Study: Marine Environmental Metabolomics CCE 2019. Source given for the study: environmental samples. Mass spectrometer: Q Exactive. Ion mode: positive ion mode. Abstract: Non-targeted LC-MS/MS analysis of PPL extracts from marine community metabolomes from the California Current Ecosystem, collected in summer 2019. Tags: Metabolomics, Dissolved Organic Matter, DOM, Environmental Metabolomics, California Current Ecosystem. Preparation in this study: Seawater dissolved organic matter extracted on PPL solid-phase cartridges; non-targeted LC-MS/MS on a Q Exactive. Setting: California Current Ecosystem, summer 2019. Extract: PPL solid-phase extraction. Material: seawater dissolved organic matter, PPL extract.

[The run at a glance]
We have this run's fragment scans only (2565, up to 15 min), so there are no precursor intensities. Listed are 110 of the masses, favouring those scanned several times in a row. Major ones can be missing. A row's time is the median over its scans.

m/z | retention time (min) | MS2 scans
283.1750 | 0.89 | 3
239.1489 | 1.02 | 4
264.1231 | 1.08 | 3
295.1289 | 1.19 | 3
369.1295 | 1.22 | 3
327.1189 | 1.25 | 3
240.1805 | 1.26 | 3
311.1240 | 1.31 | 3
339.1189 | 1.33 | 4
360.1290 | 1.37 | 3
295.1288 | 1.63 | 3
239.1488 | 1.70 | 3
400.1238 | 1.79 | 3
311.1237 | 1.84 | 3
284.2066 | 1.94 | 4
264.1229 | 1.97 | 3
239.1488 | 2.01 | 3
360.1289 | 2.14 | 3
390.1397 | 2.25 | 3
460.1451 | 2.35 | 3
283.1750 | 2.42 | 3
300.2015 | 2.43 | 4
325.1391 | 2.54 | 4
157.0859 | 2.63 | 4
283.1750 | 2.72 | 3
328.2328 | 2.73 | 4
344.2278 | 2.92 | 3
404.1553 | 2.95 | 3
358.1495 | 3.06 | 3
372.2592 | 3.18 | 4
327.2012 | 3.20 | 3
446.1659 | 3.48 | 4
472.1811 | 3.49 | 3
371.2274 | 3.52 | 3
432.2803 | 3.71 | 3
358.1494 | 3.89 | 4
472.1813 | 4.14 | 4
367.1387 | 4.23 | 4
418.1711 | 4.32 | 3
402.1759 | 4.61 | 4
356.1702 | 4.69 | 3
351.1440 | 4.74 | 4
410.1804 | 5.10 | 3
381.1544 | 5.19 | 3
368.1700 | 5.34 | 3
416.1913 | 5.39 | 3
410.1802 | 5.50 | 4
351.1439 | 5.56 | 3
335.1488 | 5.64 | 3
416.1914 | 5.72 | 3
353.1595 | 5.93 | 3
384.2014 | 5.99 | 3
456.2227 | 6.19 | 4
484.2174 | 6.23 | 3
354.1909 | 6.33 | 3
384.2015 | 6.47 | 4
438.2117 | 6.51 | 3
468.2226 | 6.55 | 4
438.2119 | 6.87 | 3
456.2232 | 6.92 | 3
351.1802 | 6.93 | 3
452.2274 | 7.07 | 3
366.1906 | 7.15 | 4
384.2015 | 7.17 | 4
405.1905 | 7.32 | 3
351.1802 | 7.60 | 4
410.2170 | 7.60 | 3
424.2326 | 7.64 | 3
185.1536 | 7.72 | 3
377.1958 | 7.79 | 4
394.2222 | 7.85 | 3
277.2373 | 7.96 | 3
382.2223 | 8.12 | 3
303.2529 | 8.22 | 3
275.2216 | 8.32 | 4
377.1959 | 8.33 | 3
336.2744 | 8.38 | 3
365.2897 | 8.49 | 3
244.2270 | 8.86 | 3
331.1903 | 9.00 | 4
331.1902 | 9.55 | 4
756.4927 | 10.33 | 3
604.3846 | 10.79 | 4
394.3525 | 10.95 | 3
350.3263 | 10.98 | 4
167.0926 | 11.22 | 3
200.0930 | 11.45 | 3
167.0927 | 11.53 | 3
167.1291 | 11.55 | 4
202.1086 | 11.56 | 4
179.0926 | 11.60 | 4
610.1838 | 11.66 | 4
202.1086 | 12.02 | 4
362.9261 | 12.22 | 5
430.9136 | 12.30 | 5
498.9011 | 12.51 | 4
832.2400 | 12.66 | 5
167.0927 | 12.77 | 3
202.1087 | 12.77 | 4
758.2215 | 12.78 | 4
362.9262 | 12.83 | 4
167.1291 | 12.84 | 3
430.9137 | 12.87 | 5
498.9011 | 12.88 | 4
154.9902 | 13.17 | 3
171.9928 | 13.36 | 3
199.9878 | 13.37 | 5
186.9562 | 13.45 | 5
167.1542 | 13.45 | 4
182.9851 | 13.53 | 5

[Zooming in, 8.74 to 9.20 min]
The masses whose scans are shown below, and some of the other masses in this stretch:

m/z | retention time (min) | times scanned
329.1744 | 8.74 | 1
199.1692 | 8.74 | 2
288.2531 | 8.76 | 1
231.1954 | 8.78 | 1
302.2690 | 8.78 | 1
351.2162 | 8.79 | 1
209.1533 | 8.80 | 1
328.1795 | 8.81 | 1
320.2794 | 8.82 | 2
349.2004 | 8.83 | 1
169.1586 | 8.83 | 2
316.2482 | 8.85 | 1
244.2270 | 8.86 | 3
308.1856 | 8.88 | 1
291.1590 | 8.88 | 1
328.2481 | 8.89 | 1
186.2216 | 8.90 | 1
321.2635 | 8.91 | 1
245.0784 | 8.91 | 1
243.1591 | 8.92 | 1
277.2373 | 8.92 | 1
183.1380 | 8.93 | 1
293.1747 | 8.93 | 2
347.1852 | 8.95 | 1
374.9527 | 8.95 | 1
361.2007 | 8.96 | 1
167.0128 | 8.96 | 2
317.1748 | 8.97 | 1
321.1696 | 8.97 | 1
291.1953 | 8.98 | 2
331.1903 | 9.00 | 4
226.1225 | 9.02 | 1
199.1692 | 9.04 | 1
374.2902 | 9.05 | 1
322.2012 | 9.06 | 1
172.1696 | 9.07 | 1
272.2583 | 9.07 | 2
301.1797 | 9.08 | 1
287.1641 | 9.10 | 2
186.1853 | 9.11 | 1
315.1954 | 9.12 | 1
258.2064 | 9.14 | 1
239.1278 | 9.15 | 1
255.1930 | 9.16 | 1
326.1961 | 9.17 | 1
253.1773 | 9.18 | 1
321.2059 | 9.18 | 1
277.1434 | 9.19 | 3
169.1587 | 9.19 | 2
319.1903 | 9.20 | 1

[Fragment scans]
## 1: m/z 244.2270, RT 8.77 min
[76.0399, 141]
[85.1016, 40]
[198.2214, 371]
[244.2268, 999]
[M+H]+ of C14H29NO2; a weak lead is 2-(dodecylamino)acetic acid, CCCCCCCCCCCCNCC(=O)O or something close to it. Confidence 0.63. Likely class: Carboxylic acids and derivatives.
Peak formulas, by exact mass: 244.2268 C14H30NO2+ precursor; 198.2214 C13H28N+ loss of CH2O2; 85.1016 C6H13+; 76.0399 C2H6NO2+

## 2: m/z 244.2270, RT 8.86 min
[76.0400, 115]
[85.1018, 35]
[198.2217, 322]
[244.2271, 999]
[M+H]+ of C14H29NO2; a weak lead is 2-(dodecylamino)acetic acid, CCCCCCCCCCCCNCC(=O)O or something close to it. Confidence 0.63. Likely class: Carboxylic acids and derivatives.
Peak formulas, by exact mass: 244.2271 C14H30NO2+ precursor; 198.2217 C13H28N+ loss of CH2O2; 85.1018 C6H13+; 76.0400 C2H6NO2+

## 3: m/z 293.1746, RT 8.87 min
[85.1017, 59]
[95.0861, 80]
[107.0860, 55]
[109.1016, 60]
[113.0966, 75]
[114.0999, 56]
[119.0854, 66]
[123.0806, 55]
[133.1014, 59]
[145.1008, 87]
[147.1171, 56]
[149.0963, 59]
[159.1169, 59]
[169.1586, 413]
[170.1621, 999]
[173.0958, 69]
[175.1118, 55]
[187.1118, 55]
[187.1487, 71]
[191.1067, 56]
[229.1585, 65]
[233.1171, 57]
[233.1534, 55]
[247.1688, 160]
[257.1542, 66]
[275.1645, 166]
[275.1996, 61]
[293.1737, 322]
The ion is C17H25O4+.

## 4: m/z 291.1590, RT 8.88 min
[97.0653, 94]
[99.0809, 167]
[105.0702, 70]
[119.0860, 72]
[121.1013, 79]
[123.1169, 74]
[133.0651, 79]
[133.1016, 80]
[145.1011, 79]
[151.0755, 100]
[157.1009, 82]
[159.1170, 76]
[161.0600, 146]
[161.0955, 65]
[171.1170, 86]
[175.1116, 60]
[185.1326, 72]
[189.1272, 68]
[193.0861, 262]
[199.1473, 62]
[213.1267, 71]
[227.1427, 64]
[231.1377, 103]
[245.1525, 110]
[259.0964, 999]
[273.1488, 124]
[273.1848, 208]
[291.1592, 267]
The ion is C17H23O4+.

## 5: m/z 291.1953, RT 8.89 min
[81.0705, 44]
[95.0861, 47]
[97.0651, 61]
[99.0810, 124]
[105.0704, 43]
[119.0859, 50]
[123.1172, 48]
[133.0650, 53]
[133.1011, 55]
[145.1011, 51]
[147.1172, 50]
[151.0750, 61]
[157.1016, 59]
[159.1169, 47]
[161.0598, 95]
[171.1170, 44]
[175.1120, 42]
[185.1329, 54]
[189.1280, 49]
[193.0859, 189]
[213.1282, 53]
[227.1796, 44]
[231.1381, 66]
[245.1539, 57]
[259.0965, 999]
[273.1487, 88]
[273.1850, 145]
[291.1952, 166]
The ion is C18H27O3+. Much of the strong signal is not assigned to this ion.

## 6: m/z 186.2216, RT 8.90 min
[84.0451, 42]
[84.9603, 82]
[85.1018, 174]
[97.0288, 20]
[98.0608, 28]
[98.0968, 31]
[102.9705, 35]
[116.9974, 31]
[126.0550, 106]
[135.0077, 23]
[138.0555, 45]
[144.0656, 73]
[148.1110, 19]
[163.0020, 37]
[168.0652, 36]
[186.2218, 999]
The ion is C12H28N+.

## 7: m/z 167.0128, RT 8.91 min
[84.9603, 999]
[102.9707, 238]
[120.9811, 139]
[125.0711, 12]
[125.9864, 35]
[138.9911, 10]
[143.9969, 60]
Likely inorganic or metal-containing ion. Confidence 0.80.

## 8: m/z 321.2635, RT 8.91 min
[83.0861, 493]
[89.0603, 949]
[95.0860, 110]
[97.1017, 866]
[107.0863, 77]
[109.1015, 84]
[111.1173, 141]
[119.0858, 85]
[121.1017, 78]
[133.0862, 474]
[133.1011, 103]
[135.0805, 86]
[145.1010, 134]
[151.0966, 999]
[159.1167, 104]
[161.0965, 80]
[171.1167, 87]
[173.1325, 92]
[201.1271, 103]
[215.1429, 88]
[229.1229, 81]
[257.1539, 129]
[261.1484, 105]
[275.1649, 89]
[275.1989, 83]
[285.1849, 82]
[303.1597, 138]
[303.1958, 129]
[M+H]+ of C17H36O5; a weak lead is 2-[2-[2-(2-nonoxyethoxy)ethoxy]ethoxy]ethanol, CCCCCCCCCOCCOCCOCCOCCO or something close to it. Confidence 0.51.
Peak formulas, by exact mass: 173.1325 C13H17+; 159.1167 C12H15+; 151.0966 C6H15O4+; 145.1010 C11H13+; 135.0805 C9H11O+; 133.1011 C10H13+; 121.1017 C9H13+; 119.0858 C9H11+; 111.1173 C8H15+; 109.1015 C8H13+; 107.0863 C8H11+; 97.1017 C7H13+; 95.0860 C7H11+; 83.0861 C6H11+

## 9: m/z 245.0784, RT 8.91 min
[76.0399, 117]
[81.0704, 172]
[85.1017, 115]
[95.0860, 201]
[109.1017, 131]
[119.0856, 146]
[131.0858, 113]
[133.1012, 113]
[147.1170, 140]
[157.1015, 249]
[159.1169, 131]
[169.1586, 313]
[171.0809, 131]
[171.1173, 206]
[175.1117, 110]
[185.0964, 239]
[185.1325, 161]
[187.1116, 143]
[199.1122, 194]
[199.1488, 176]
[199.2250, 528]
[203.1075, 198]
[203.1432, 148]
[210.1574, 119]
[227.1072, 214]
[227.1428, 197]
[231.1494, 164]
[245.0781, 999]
Best ion formula, uncertain: C12H14NaO4+. This scan alone may not settle the call.

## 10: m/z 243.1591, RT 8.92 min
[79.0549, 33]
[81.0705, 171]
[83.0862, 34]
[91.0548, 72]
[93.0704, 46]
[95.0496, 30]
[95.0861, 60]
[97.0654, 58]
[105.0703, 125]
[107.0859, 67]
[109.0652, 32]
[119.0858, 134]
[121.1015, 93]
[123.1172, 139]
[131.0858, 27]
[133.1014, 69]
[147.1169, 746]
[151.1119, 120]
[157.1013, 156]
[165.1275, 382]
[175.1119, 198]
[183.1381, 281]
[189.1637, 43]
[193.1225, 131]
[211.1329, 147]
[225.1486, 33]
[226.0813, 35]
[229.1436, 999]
A weak lead: FA 12:2;O2 methyl ester, C13H22O4, [M+H]+. Confidence 0.55.
Peak formulas, by exact mass: 229.1436 C12H21O4+ loss of CH2; 211.1329 C12H19O3+ loss of CH4O; 193.1225 C12H17O2+; 183.1381 C11H19O2+ loss of C2H4O2; 175.1119 C12H15O+; 165.1275 C11H17O+ loss of C2H6O3; 157.1013 C12H13+; 151.1119 C10H15O+ loss of C3H8O3; 147.1169 C11H15+; 133.1014 C10H13+; 123.1172 C9H15+; 121.1015 C9H13+; 119.0858 C9H11+; 107.0859 C8H11+; 105.0703 C8H9+; 97.0654 C6H9O+; 95.0861 C7H11+; 93.0704 C7H9+; 91.0548 C7H7+; 81.0705 C6H9+

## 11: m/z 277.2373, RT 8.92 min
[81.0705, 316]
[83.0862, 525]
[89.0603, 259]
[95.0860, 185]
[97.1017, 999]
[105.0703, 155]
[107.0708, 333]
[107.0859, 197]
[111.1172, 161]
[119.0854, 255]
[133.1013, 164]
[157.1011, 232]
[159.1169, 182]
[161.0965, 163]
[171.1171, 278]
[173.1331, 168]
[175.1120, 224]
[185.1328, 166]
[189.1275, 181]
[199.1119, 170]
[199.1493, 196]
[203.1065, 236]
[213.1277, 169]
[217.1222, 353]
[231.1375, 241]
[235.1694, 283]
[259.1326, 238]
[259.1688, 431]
Likely formula C15H32O4 ([M+H]+, ion C15H33O4+).

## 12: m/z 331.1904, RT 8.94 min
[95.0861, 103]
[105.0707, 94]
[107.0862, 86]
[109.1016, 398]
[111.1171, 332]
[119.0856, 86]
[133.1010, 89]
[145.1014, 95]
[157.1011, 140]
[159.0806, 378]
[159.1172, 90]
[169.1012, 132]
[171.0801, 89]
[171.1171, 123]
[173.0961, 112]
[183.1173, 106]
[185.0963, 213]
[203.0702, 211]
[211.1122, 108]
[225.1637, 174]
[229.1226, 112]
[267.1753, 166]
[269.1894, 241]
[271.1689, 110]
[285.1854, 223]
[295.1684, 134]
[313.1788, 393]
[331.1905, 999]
The ion is C20H27O4+. Confidence 1.00.
Peak formulas, by exact mass: 331.1905 C20H27O4+ precursor; 285.1854 C19H25O2+ loss of CH2O2; 267.1753 C19H23O+ loss of CH2O2 + H2O; 229.1226 C15H17O2+; 225.1637 C17H21+; 211.1122 C15H15O+; 203.0702 C12H11O3+; 185.0963 C13H13O+; 183.1173 C14H15+; 173.0961 C12H13O+; 171.1171 C13H15+; 171.0801 C12H11O+; 169.1012 C13H13+; 159.1172 C12H15+; 159.0806 C11H11O+; 157.1011 C12H13+; 145.1014 C11H13+; 133.1010 C10H13+; 119.0856 C9H11+; 111.1171 C8H15+; 109.1016 C8H13+; 107.0862 C8H11+; 105.0707 C8H9+; 95.0861 C7H11+

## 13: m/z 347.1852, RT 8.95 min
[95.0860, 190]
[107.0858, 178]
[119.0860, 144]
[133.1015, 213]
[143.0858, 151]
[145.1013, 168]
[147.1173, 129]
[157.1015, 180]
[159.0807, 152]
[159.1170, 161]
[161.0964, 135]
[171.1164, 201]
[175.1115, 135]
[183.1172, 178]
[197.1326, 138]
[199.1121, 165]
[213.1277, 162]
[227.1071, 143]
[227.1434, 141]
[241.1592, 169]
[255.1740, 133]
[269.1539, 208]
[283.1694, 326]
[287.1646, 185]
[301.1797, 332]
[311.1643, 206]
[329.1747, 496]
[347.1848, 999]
The ion is C20H27O5+. Confidence 1.00.
Peak formulas, by exact mass: 347.1848 C20H27O5+ precursor; 311.1643 C20H23O3+ loss of 2 H2O; 287.1646 C18H23O3+ loss of C2H4O2; 283.1694 C19H23O2+ loss of CH2O2 + H2O; 269.1539 C18H21O2+ loss of C2H6O3; 241.1592 C17H21O+; 227.1434 C16H19O+; 227.1071 C15H15O2+; 213.1277 C15H17O+; 199.1121 C14H15O+; 197.1326 C15H17+; 183.1172 C14H15+; 175.1115 C12H15O+; 171.1164 C13H15+; 161.0964 C11H13O+; 159.1170 C12H15+; 159.0807 C11H11O+; 157.1015 C12H13+; 147.1173 C11H15+; 145.1013 C11H13+; 143.0858 C11H11+; 133.1015 C10H13+; 119.0860 C9H11+; 107.0858 C8H11+; 95.0860 C7H11+

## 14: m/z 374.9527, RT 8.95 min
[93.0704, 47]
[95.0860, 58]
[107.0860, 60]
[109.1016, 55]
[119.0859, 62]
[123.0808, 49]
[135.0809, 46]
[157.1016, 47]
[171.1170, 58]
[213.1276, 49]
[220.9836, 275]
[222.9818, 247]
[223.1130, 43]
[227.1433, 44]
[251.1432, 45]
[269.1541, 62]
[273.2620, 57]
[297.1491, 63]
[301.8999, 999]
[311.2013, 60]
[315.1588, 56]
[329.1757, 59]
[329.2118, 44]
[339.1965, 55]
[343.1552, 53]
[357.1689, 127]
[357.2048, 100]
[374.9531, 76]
Low-mass fragments fit 171.1170 C13H15+, 119.0859 C9H11+, 109.1016 C8H13+, 107.0860 C8H11+, 95.0860 C7H11+. No formula scored well. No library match.

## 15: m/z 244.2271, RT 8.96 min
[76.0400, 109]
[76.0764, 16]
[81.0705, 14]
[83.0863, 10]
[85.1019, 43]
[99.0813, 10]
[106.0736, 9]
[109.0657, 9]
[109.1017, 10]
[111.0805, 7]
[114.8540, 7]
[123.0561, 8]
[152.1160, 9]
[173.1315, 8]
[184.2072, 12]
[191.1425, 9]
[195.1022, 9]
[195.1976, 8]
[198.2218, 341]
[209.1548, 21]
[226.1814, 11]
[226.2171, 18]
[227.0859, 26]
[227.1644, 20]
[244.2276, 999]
[M+H]+ of C14H29NO2; a weak lead is 2-(dodecylamino)acetic acid, CCCCCCCCCCCCNCC(=O)O or something close to it. Confidence 0.61.
Peak formulas, by exact mass: 244.2276 C14H30NO2+ precursor; 226.2171 C14H28NO+ loss of H2O; 198.2218 C13H28N+ loss of CH2O2; 85.1019 C6H13+; 81.0705 C6H9+; 76.0764 C3H10NO+; 76.0400 C2H6NO2+

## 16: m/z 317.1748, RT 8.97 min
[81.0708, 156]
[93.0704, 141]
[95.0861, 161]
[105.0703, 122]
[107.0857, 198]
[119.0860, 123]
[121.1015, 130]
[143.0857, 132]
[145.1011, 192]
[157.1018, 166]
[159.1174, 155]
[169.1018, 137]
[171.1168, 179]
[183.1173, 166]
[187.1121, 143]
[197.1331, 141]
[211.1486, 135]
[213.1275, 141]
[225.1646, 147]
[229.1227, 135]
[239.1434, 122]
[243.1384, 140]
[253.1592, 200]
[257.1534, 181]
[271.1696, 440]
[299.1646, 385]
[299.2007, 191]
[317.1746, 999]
The ion is C19H25O4+. Confidence 1.00.
Peak formulas, by exact mass: 317.1746 C19H25O4+ precursor; 299.1646 C19H23O3+ loss of H2O; 271.1696 C18H23O2+ loss of CH2O2; 253.1592 C18H21O+ loss of CH2O2 + H2O; 243.1384 C16H19O2+ loss of C3H6O2; 239.1434 C17H19O+ loss of C2H6O3; 229.1227 C15H17O2+ loss of C4H8O2; 225.1646 C17H21+ loss of C2H4O4; 213.1275 C15H17O+; 211.1486 C16H19+; 197.1331 C15H17+; 187.1121 C13H15O+; 183.1173 C14H15+; 171.1168 C13H15+; 169.1018 C13H13+; 159.1174 C12H15+; 157.1018 C12H13+; 145.1011 C11H13+; 143.0857 C11H11+; 121.1015 C9H13+; 119.0860 C9H11+; 107.0857 C8H11+; 105.0703 C8H9+; 95.0861 C7H11+; 93.0704 C7H9+; 81.0708 C6H9+

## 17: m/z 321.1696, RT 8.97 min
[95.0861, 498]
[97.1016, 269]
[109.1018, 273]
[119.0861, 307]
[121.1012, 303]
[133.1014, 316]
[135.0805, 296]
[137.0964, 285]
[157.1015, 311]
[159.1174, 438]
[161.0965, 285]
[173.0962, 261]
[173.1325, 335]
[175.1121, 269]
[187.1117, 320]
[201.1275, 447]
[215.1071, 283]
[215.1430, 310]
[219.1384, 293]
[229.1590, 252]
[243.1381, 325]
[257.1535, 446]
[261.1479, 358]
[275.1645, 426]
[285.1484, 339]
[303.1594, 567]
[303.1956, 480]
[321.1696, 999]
The ion is C18H25O5+. Confidence 0.99.
Peak formulas, by exact mass: 321.1696 C18H25O5+ precursor; 303.1594 C18H23O4+ loss of H2O; 275.1645 C17H23O3+ loss of CH2O2; 257.1535 C17H21O2+ loss of CH2O2 + H2O; 243.1381 C16H19O2+ loss of C2H6O3; 229.1590 C16H21O+ loss of C2H4O4; 219.1384 C14H19O2+; 215.1430 C15H19O+; 215.1071 C14H15O2+; 201.1275 C14H17O+; 187.1117 C13H15O+; 175.1121 C12H15O+; 173.1325 C13H17+; 173.0962 C12H13O+; 161.0965 C11H13O+; 159.1174 C12H15+; 157.1015 C12H13+; 137.0964 C9H13O+; 135.0805 C9H11O+; 133.1014 C10H13+; 121.1012 C9H13+; 119.0861 C9H11+; 109.1018 C8H13+; 97.1016 C7H13+; 95.0861 C7H11+

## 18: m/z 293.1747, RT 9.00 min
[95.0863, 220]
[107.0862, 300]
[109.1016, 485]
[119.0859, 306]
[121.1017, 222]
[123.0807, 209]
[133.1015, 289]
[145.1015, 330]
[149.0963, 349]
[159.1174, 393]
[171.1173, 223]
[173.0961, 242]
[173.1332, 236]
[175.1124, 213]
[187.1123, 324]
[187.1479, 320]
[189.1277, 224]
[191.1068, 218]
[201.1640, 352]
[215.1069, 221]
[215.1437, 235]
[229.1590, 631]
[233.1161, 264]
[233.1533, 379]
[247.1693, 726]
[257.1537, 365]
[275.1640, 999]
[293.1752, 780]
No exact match. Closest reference: parthenolide, C=C1C(=O)OC2C1CCC(C)=CCCC1(C)OC21 ([M+H]+ 249.1485), shifted by +44.0262 (+C2H4O). Ion C17H25O4+, neutral C17H24O4. Treat the relationship as a lead only.
Peak formulas, by exact mass: 293.1752 C17H25O4+ precursor; 257.1537 C17H21O2+ loss of 2 H2O; 247.1693 C16H23O2+ loss of CH2O2; 229.1590 C16H21O+ loss of CH2O2 + H2O; 215.1437 C15H19O+ loss of C2H6O3; 215.1069 C14H15O2+; 191.1068 C12H15O2+; 189.1277 C13H17O+; 187.1479 C14H19+; 187.1123 C13H15O+; 175.1124 C12H15O+; 173.0961 C12H13O+; 171.1173 C13H15+; 159.1174 C12H15+; 149.0963 C10H13O+; 145.1015 C11H13+; 133.1015 C10H13+; 123.0807 C8H11O+; 121.1017 C9H13+; 119.0859 C9H11+; 109.1016 C8H13+; 107.0862 C8H11+; 95.0863 C7H11+

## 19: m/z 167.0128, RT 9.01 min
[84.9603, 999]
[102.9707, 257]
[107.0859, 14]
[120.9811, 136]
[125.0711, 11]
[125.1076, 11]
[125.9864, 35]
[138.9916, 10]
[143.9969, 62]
Likely inorganic or metal-containing ion. Confidence 0.80.

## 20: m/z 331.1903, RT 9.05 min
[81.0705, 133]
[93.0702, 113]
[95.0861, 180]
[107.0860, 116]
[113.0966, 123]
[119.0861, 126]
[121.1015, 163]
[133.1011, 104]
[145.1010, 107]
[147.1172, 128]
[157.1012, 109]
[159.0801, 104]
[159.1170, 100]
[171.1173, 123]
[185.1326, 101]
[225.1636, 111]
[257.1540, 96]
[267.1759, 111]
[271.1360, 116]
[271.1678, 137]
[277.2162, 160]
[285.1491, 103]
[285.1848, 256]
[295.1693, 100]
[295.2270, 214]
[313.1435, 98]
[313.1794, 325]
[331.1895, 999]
The ion is C20H27O4+. Confidence 0.99.
Peak formulas, by exact mass: 331.1895 C20H27O4+ precursor; 295.1693 C20H23O2+ loss of 2 H2O; 285.1491 C18H21O3+ loss of C2H6O; 267.1759 C19H23O+ loss of CH2O2 + H2O; 257.1540 C17H21O2+ loss of C3H6O2; 225.1636 C17H21+; 185.1326 C14H17+; 171.1173 C13H15+; 159.1170 C12H15+; 159.0801 C11H11O+; 157.1012 C12H13+; 147.1172 C11H15+; 145.1010 C11H13+; 133.1011 C10H13+; 121.1015 C9H13+; 119.0861 C9H11+; 113.0966 C7H13O+; 107.0860 C8H11+; 95.0861 C7H11+; 93.0702 C7H9+; 81.0705 C6H9+

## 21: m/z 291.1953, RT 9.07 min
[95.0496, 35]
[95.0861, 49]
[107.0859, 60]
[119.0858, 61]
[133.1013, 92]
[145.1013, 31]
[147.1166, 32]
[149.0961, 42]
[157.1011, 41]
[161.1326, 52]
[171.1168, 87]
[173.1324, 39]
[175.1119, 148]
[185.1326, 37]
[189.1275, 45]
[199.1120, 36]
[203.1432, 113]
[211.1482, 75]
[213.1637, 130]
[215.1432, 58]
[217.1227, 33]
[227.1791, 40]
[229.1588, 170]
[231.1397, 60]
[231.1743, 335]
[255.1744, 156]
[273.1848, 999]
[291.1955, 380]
Likely formula C18H26O3 ([M+H]+, ion C18H27O3+). Confidence 0.97.
Peak formulas, by exact mass: 291.1955 C18H27O3+ precursor; 273.1848 C18H25O2+ loss of H2O; 255.1744 C18H23O+ loss of 2 H2O; 231.1743 C16H23O+ loss of C2H4O2; 231.1397 C15H19O2+ loss of C3H8O; 229.1588 C16H21O+ loss of C2H6O2; 215.1432 C15H19O+ loss of C3H8O2; 213.1637 C16H21+ loss of C2H6O3; 211.1482 C16H19+; 203.1432 C14H19O+ loss of C4H8O2; 189.1275 C13H17O+; 175.1119 C12H15O+; 171.1168 C13H15+; 161.1326 C12H17+; 157.1011 C12H13+; 149.0961 C10H13O+; 133.1013 C10H13+; 119.0858 C9H11+; 107.0859 C8H11+; 95.0861 C7H11+

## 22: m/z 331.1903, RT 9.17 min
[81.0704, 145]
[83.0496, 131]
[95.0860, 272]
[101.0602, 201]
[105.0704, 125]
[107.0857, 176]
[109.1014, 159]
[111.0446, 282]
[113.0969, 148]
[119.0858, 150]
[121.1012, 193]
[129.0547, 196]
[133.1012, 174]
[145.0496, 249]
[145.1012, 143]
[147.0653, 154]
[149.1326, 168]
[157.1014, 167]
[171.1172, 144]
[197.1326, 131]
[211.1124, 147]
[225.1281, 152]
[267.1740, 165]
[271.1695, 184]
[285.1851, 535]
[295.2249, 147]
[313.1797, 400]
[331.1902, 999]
The ion is C20H27O4+. Confidence 0.99.
Peak formulas, by exact mass: 331.1902 C20H27O4+ precursor; 285.1851 C19H25O2+ loss of CH2O2; 271.1695 C18H23O2+ loss of C2H4O2; 225.1281 C16H17O+; 211.1124 C15H15O+; 197.1326 C15H17+; 171.1172 C13H15+; 157.1014 C12H13+; 149.1326 C11H17+; 147.0653 C6H11O4+; 145.1012 C11H13+; 145.0496 C6H9O4+; 133.1012 C10H13+; 129.0547 C6H9O3+; 121.1012 C9H13+; 119.0858 C9H11+; 113.0969 C7H13O+; 111.0446 C6H7O2+; 109.1014 C8H13+; 107.0857 C8H11+; 105.0704 C8H9+; 101.0602 C5H9O2+; 95.0860 C7H11+; 83.0496 C5H7O+; 81.0704 C6H9+

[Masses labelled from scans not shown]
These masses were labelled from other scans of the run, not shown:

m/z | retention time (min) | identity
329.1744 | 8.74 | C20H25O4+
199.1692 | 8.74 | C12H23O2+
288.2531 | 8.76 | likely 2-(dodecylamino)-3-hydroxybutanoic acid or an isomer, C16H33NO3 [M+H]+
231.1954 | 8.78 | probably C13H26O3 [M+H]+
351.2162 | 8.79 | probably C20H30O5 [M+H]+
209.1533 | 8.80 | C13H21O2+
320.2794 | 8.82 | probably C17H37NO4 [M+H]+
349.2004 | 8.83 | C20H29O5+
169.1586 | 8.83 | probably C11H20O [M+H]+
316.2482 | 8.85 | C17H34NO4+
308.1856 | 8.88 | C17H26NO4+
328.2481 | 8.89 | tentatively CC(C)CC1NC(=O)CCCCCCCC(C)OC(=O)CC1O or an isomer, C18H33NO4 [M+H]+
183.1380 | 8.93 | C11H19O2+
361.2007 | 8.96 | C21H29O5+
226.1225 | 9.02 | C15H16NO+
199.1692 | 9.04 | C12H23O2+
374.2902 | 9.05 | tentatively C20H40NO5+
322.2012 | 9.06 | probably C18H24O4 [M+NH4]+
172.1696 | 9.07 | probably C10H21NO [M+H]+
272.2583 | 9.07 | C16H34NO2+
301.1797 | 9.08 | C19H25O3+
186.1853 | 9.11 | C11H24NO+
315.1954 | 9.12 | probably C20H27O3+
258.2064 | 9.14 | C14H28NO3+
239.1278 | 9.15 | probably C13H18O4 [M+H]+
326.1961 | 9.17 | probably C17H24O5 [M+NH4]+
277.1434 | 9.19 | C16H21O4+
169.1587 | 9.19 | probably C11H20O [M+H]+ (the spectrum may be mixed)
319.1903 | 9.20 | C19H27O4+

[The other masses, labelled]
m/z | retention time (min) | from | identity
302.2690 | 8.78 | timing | probably [M+H-H2O]+ of the molecule that gives 320.2794 (C17H37NO4)
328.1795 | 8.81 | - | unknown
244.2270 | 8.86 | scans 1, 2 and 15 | tentatively 2-(dodecylamino)acetic acid or an isomer, C14H29NO2 [M+H]+, usually a lab contaminant
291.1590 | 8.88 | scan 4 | probably C17H23O4+
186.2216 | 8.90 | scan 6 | probably C12H28N+
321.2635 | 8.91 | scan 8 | tentatively 2-[2-[2-(2-nonoxyethoxy)ethoxy]ethoxy]ethanol or an isomer, C17H36O5 [M+H]+, usually a lab contaminant
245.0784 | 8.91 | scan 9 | tentatively C12H14NaO4+
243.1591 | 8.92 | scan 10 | tentatively FA 12:2;O2 methyl ester, C13H22O4 [M+H]+
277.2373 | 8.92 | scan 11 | probably C15H32O4 [M+H]+
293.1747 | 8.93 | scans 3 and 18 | probably C17H24O4 [M+H]+
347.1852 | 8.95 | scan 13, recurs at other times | C20H27O5+ (perhaps background, or a peak's tail)
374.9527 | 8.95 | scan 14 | unknown
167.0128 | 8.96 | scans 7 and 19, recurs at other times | probably an inorganic or metal-containing ion (perhaps background, or a peak's tail)
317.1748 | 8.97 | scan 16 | C19H25O4+
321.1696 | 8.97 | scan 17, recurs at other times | C18H25O5+ (perhaps background, or a peak's tail)
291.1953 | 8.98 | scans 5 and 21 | probably C18H26O3 [M+H]+
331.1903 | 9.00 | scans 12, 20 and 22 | C20H27O4+
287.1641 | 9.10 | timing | probably [M+H-H2O]+ of the molecule that gives 322.2012 (C18H24O4)
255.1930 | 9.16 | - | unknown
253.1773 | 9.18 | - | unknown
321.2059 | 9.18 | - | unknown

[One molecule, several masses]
- At 8.82 min, 2 masses probably come from one molecule, C17H37NO4: 320.2794 [M+H]+ and 302.2690 [M+H-H2O]+.
- At 9.06 min, 2 masses probably come from one molecule, C18H24O4: 322.2012 [M+NH4]+ and 287.1641 [M+H-H2O]+.